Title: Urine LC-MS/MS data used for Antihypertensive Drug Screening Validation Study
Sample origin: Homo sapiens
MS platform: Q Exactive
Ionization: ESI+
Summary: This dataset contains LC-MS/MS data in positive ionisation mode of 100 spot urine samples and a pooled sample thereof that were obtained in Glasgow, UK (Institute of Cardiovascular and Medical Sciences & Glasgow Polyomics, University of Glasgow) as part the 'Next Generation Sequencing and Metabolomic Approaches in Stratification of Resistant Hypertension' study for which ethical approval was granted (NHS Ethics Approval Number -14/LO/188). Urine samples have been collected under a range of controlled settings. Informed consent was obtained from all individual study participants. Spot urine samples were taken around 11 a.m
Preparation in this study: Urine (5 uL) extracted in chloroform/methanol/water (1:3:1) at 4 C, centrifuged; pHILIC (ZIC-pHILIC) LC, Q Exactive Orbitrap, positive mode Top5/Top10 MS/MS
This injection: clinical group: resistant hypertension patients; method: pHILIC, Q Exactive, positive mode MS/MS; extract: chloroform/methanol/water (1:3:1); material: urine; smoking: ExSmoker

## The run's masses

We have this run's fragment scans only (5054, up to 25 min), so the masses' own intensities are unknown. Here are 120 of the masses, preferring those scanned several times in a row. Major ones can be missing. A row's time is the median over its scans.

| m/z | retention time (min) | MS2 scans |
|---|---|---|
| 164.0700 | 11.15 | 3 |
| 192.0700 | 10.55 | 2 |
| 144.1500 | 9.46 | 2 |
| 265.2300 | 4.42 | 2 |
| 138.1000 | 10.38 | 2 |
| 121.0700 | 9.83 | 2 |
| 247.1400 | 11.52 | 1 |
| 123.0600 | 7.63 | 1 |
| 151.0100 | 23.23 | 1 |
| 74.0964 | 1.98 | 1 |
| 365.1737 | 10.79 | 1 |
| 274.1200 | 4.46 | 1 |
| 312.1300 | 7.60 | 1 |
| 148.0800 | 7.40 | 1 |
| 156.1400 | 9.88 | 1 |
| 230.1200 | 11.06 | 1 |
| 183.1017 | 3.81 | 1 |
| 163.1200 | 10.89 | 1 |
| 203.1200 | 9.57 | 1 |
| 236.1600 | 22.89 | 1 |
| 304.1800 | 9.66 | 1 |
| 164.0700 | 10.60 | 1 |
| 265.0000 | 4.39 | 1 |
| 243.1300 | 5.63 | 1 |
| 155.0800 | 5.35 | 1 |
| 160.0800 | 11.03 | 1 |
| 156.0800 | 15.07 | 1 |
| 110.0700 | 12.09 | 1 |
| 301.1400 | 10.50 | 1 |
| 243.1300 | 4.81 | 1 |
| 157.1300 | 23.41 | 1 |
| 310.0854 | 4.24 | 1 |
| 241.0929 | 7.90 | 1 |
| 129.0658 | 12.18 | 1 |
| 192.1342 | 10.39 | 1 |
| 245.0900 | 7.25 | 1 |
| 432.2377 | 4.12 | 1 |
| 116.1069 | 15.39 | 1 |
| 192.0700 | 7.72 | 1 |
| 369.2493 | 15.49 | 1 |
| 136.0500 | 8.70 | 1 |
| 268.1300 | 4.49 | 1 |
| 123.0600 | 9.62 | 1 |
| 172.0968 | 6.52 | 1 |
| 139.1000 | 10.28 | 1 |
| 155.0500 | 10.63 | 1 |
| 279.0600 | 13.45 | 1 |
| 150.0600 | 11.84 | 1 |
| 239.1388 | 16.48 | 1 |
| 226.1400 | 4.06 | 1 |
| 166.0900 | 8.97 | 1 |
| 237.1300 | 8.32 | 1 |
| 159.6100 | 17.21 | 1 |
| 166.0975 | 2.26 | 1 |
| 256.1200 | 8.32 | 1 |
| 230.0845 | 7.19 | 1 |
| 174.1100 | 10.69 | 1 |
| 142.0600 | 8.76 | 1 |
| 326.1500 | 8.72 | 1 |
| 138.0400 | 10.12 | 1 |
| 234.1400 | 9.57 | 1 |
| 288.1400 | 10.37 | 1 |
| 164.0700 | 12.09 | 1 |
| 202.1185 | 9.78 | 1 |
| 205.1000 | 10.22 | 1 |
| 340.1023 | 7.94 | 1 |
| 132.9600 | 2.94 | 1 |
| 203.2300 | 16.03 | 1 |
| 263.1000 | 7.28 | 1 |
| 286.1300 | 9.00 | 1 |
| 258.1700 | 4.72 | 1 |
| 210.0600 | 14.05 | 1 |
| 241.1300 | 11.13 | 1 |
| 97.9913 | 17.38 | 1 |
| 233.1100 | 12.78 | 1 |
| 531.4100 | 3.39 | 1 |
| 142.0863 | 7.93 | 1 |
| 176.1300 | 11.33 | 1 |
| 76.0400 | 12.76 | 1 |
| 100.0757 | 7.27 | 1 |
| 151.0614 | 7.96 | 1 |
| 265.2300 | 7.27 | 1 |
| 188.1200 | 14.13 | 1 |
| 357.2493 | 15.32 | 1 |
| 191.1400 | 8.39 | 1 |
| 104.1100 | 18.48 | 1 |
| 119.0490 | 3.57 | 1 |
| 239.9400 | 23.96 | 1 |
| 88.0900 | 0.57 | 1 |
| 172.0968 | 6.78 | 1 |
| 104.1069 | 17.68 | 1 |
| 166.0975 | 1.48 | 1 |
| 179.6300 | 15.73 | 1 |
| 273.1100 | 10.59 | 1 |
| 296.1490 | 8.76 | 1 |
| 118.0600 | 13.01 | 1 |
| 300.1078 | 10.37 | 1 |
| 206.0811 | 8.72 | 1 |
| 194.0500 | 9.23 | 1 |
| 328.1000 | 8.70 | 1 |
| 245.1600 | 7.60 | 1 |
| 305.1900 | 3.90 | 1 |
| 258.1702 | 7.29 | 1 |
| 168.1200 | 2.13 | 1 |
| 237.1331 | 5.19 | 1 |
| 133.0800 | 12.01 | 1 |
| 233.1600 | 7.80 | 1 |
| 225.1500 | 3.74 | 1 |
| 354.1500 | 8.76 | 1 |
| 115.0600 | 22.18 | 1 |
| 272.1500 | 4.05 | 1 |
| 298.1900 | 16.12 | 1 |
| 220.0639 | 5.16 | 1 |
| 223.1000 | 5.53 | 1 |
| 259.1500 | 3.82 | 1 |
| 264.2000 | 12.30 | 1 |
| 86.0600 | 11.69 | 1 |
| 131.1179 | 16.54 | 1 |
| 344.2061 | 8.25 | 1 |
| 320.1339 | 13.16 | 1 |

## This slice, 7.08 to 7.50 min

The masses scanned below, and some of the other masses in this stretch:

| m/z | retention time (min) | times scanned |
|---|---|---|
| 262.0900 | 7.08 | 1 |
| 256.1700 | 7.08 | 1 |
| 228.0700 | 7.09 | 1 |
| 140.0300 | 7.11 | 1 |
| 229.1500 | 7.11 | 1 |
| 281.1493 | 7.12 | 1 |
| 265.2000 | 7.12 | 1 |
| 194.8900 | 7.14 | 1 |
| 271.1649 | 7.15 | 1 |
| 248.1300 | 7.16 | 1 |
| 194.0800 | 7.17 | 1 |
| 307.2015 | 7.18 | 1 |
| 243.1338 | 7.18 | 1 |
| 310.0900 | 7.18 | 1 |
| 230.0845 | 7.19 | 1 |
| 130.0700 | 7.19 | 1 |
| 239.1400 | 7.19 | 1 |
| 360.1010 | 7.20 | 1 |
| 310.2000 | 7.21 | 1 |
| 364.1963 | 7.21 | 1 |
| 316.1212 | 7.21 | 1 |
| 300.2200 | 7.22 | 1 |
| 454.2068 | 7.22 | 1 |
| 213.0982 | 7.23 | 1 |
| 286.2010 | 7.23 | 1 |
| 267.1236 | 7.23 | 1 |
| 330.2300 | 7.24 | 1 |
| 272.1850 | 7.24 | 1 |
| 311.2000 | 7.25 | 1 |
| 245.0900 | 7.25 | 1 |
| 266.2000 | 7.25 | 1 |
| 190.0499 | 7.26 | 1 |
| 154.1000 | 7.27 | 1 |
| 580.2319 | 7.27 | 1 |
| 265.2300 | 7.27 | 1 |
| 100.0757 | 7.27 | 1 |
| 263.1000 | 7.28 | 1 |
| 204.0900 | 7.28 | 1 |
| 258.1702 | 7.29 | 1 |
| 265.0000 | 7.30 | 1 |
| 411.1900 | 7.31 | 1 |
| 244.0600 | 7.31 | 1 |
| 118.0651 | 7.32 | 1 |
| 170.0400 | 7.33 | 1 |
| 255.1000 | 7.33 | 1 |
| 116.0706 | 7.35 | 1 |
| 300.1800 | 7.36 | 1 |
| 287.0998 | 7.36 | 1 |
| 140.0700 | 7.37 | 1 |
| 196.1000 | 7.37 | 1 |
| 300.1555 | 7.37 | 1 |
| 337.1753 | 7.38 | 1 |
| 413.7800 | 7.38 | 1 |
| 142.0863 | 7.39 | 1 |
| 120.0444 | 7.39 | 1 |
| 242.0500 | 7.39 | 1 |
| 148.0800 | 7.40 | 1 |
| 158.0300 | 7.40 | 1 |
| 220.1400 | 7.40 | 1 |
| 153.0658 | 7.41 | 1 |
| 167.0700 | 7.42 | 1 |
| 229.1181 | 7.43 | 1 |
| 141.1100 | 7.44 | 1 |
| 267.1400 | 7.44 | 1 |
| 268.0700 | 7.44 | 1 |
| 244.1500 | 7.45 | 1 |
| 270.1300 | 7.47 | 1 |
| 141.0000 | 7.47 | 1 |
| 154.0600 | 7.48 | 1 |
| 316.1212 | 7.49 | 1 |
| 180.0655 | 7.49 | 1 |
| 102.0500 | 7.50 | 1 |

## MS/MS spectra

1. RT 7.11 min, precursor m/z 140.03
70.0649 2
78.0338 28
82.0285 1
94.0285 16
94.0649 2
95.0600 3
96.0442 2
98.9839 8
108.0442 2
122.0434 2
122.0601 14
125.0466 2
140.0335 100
Unassigned.

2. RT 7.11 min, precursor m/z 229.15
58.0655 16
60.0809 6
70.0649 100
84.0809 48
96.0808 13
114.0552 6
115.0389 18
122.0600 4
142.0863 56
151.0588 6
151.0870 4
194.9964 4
By mass alone: 96.0808 C6H10N+, 84.0809 C5H10N+, 60.0809 C3H10N+, 58.0655 C3H8N+.

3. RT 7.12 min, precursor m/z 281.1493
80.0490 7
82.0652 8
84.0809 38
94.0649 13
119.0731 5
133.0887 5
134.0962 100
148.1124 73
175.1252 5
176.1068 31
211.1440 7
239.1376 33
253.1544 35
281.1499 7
By mass alone: 148.1124 C10H14N+, 134.0962 C9H12N+, 94.0649 C6H8N+, 84.0809 C5H10N+, 82.0652 C5H8N+, 80.0490 C5H6N+.

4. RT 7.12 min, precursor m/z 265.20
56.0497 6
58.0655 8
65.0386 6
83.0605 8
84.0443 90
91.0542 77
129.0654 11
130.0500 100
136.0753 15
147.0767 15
By mass alone: 136.0753 C8H10NO+, 91.0542 C7H7+, 84.0443 C4H6NO+, 83.0605 C4H7N2+, 65.0386 C5H5+, 58.0655 C3H8N+, 56.0497 C3H6N+.

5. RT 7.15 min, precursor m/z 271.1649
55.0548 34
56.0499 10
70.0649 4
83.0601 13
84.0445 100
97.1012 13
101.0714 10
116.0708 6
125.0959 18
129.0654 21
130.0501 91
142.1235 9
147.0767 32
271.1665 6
Lipid FA 8:1 amide of glutamine (C13H22N2O4, [M+H]+), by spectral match. Belongs to N-acyl amide.
Peaks: 55.0548 C4H7+; 56.0499 C3H6N+; 83.0601 C4H7N2+; 84.0445 C4H6NO+; 97.1012 C7H13+; 101.0714 C4H9N2O+; 125.0959 C8H13O+; 129.0654 C5H9N2O2+; 130.0501 C5H8NO3+; 142.1235 C8H16NO+; 147.0767 C5H11N2O3+; 271.1665 C13H23N2O4+ (precursor)

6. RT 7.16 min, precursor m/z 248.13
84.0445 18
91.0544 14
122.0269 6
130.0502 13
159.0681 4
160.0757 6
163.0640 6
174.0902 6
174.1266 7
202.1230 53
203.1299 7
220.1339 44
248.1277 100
By mass alone: 130.0502 C5H8NO3+, 91.0544 C7H7+, 84.0445 C4H6NO+.

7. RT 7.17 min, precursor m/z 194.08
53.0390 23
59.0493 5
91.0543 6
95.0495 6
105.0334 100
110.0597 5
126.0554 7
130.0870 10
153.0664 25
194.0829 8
By mass alone: 153.0664 C7H9N2O2+, 126.0554 C6H8NO2+, 95.0495 C6H7O+, 91.0543 C7H7+, 53.0390 C4H5+.

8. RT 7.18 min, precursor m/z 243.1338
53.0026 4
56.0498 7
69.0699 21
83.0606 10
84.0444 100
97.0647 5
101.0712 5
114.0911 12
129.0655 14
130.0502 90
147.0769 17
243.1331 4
C11H18N2O4, [M+H]+, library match (level 2). SMILES CCCC=CC(=O)NC(CCC(N)=O)C(=O)O.
Peaks: 69.0699 C5H9+; 83.0606 C4H7N2+; 84.0444 C4H6NO+; 97.0647 C6H9O+; 101.0712 C4H9N2O+; 114.0911 C6H12NO+; 129.0655 C5H9N2O2+; 130.0502 C5H8NO3+; 147.0769 C5H11N2O3+; 243.1331 C11H19N2O4+ (precursor)

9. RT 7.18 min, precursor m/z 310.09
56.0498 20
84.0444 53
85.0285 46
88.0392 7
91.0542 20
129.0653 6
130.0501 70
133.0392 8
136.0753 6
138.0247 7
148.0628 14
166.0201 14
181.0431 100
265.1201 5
By mass alone: 136.0753 C8H10NO+, 133.0392 C7H5N2O+, 130.0501 C5H8NO3+, 91.0542 C7H7+, 88.0392 C3H6NO2+, 85.0285 C4H5O2+, 84.0444 C4H6NO+, 56.0498 C3H6N+.

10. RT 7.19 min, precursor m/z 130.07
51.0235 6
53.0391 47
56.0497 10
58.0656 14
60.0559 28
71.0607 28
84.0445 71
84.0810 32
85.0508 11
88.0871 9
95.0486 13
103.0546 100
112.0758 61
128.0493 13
By mass alone: 84.0810 C5H10N+, 58.0656 C3H8N+, 56.0497 C3H6N+, 53.0391 C4H5+.

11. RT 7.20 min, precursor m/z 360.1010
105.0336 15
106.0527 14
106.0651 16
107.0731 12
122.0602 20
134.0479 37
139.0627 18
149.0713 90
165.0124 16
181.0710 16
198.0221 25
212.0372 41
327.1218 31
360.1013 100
By mass alone: 122.0602 C7H8NO+, 106.0651 C7H8N+.

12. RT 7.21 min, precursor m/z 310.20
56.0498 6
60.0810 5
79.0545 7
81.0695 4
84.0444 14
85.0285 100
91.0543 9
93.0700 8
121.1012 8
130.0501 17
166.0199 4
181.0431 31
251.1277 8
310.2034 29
acylcarnitine; CAR 10:3; C17H27NO4; [M+H]+. The chain is known only by its carbons and double bonds.
Peaks: 56.0498 C3H6N+; 60.0810 C3H10N+; 79.0545 C6H7+; 81.0695 C6H9+; 84.0444 C4H6NO+; 85.0285 C4H5O2+; 91.0543 C7H7+; 93.0700 C7H9+; 121.1012 C9H13+; 130.0501 C5H8NO3+; 251.1277 C14H19O4+; 310.2034 C17H28NO4+ (precursor)

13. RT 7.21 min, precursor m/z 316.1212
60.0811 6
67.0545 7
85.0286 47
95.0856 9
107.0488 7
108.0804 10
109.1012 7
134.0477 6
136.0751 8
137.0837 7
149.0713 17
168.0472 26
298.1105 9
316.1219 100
By mass alone: 109.1012 C8H13+, 108.0804 C7H10N+, 107.0488 C7H7O+, 95.0856 C7H11+, 85.0286 C4H5O2+, 67.0545 C5H7+, 60.0811 C3H10N+.

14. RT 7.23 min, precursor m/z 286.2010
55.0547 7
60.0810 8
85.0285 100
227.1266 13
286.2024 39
[M+H]+ of CAR 8:1, C15H27NO4; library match, given at the level the spectrum supports.
Peaks: 55.0547 C4H7+; 60.0810 C3H10N+; 85.0285 C4H5O2+; 286.2024 C15H28NO4+ (precursor)

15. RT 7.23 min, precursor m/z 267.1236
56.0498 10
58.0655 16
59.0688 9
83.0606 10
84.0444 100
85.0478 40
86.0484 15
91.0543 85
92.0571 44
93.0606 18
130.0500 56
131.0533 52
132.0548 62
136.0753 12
By mass alone: 136.0753 C8H10NO+, 130.0500 C5H8NO3+, 91.0543 C7H7+, 84.0444 C4H6NO+, 83.0606 C4H7N2+, 58.0655 C3H8N+, 56.0498 C3H6N+.

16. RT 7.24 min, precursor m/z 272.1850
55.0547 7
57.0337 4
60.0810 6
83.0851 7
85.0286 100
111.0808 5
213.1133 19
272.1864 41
[M+H]+ of CAR 7:1, C14H25NO4 (rule-based lipid annotation).
Peaks: 55.0547 C4H7+; 57.0337 C3H5O+; 60.0810 C3H10N+; 83.0851 C6H11+; 85.0286 C4H5O2+; 111.0808 C7H11O+; 272.1864 C14H26NO4+ (precursor)

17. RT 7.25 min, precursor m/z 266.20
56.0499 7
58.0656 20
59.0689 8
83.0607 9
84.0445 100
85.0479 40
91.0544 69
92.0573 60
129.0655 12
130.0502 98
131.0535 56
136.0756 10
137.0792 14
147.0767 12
By mass alone: 58.0656 C3H8N+, 56.0499 C3H6N+.

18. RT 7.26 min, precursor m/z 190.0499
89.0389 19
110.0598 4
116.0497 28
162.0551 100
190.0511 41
[M+H]+ of Kynurenic acid (C10H7NO3); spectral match. O=C(O)c1cc(=O)c2ccccc2[nH]1.
Peaks: 89.0389 C7H5+; 116.0497 C8H6N+; 162.0551 C9H8NO2+; 190.0511 C10H8NO3+ (precursor)

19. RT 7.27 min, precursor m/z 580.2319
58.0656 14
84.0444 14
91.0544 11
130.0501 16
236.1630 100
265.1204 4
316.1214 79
By mass alone: 130.0501 C5H8NO3+, 91.0544 C7H7+, 84.0444 C4H6NO+, 58.0656 C3H8N+.

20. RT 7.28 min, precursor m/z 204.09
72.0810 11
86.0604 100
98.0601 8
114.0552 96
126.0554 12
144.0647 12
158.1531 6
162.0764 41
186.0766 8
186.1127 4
By mass alone: 98.0601 C5H8NO+, 86.0604 C4H8NO+, 72.0810 C4H10N+.

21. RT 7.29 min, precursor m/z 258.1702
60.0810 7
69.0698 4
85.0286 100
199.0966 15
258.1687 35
[M+H]+ of CAR 6:1, C13H23NO4 (rule-based lipid annotation). Double-bond position and branching are not determined.
Peaks: 60.0810 C3H10N+; 69.0698 C5H9+; 85.0286 C4H5O2+; 199.0966 C10H15O4+; 258.1687 C13H24NO4+ (precursor)

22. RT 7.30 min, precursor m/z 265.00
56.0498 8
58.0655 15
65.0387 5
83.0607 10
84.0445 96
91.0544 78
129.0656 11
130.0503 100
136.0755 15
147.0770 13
By mass alone: 65.0387 C5H5+, 58.0655 C3H8N+, 56.0498 C3H6N+.

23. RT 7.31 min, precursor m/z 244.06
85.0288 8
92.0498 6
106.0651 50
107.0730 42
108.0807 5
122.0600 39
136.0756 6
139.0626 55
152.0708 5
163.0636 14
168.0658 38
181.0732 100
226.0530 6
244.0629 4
By mass alone: 168.0658 C8H10NO3+, 152.0708 C8H10NO2+, 122.0600 C7H8NO+, 106.0651 C7H8N+, 92.0498 C6H6N+, 85.0288 C4H5O2+.

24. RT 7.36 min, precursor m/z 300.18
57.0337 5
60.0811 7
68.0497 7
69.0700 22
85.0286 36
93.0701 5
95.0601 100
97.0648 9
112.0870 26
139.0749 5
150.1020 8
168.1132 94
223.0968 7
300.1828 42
By mass alone: 168.1132 C8H14N3O+, 112.0870 C5H10N3+, 97.0648 C6H9O+, 95.0601 C5H7N2+, 93.0701 C7H9+, 85.0286 C4H5O2+, 69.0700 C5H9+, 68.0497 C4H6N+, 60.0811 C3H10N+.

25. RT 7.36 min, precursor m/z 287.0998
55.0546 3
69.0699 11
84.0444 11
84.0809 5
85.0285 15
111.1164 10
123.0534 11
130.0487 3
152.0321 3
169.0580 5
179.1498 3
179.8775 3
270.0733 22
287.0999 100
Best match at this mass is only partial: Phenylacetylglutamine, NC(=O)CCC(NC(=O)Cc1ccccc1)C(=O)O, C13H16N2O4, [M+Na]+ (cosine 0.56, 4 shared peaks). By mass alone: 85.0285 C4H5O2+, 84.0809 C5H10N+, 84.0444 C4H6NO+, 69.0699 C5H9+, 55.0546 C4H7+.

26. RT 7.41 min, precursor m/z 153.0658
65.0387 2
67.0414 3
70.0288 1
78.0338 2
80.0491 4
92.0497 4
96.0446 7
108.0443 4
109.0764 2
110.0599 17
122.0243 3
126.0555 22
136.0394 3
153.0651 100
By mass alone: 110.0599 C6H8NO+, 109.0764 C6H9N2+, 108.0443 C6H6NO+, 96.0446 C5H6NO+, 92.0497 C6H6N+, 80.0491 C5H6N+, 78.0338 C5H4N+, 70.0288 C3H4NO+, 65.0387 C5H5+.

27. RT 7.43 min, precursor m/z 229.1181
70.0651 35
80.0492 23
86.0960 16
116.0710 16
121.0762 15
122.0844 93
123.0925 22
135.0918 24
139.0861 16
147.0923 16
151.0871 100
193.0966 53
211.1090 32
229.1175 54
By mass alone: 135.0918 C8H11N2+, 121.0762 C7H9N2+, 116.0710 C5H10NO2+, 86.0960 C5H12N+, 80.0492 C5H6N+, 70.0651 C4H8N+.

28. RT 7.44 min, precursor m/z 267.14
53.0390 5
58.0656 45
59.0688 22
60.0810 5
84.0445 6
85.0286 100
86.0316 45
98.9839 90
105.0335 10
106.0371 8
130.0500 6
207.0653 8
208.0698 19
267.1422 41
By mass alone: 85.0286 C4H5O2+, 60.0810 C3H10N+, 58.0656 C3H8N+.

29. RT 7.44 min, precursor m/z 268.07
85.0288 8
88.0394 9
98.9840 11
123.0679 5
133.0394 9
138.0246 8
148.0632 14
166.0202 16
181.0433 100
By mass alone: 88.0394 C3H6NO2+, 85.0288 C4H5O2+.

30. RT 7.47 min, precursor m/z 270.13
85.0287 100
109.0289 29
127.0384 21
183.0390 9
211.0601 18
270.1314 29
By mass alone: 85.0287 C4H5O2+.

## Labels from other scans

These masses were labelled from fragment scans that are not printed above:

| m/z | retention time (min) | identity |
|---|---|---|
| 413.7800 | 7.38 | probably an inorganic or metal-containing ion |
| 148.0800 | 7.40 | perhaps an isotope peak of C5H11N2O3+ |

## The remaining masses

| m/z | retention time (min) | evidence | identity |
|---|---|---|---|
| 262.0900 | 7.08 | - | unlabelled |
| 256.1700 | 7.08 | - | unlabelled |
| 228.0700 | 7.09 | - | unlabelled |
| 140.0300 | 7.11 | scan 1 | unlabelled |
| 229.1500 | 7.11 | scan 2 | unlabelled |
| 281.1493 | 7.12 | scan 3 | unlabelled |
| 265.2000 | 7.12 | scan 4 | unlabelled |
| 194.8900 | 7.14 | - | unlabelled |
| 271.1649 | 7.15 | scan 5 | putatively FA 8:1 amide of glutamine, C13H22N2O4 [M+H]+ |
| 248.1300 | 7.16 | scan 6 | unlabelled |
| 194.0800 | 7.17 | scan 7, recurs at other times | unlabelled (perhaps background, or a peak's tail) |
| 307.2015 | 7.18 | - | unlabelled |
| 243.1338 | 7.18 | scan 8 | putatively CCCC=CC(=O)NC(CCC(N)=O)C(=O)O, C11H18N2O4 [M+H]+ |
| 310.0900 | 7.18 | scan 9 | unlabelled |
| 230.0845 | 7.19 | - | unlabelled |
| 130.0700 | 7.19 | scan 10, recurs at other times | unlabelled (perhaps background, or a peak's tail) |
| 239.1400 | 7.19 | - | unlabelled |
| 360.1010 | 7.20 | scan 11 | unlabelled |
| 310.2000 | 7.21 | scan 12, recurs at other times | CAR 10:3, C17H27NO4 [M+H]+ (perhaps background, or a peak's tail) |
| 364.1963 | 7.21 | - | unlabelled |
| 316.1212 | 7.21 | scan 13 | unlabelled |
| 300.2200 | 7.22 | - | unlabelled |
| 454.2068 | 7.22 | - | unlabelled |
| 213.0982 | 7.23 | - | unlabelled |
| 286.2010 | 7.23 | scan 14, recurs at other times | putatively CAR 8:1, C15H27NO4 [M+H]+ (perhaps background, or a peak's tail) |
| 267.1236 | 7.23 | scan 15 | unlabelled |
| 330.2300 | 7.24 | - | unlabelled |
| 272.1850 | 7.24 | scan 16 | CAR 7:1, C14H25NO4 [M+H]+ |
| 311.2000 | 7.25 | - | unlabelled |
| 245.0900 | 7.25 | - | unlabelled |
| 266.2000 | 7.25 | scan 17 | unlabelled |
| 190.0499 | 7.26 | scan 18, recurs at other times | putatively Kynurenic acid, C10H7NO3 [M+H]+ (perhaps background, or a peak's tail) |
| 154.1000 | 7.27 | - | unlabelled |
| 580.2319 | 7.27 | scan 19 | unlabelled |
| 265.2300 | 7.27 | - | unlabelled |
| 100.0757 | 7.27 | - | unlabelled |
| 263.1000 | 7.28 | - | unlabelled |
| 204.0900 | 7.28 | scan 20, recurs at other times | unlabelled (perhaps background, or a peak's tail) |
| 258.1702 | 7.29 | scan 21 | CAR 6:1, C13H23NO4 [M+H]+ |
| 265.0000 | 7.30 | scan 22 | unlabelled |
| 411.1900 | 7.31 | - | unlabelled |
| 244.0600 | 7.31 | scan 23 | unlabelled |
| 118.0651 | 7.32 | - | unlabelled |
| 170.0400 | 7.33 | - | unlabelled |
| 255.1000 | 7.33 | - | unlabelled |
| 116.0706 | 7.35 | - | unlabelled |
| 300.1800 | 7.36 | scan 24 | unlabelled |
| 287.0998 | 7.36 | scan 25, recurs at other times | unlabelled (perhaps background, or a peak's tail) |
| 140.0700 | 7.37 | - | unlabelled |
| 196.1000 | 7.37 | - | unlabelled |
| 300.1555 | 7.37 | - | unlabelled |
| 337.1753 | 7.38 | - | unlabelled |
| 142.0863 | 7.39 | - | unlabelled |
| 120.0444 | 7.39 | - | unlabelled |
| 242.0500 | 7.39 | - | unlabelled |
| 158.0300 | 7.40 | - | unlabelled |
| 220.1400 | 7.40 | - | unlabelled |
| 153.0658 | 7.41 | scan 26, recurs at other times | unlabelled (perhaps background, or a peak's tail) |
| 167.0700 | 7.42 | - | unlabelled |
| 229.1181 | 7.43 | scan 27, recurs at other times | unlabelled (perhaps background, or a peak's tail) |
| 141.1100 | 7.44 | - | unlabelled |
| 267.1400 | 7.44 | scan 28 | unlabelled |
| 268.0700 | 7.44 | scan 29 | unlabelled |
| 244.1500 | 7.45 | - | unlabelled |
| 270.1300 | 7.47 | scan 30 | unlabelled |
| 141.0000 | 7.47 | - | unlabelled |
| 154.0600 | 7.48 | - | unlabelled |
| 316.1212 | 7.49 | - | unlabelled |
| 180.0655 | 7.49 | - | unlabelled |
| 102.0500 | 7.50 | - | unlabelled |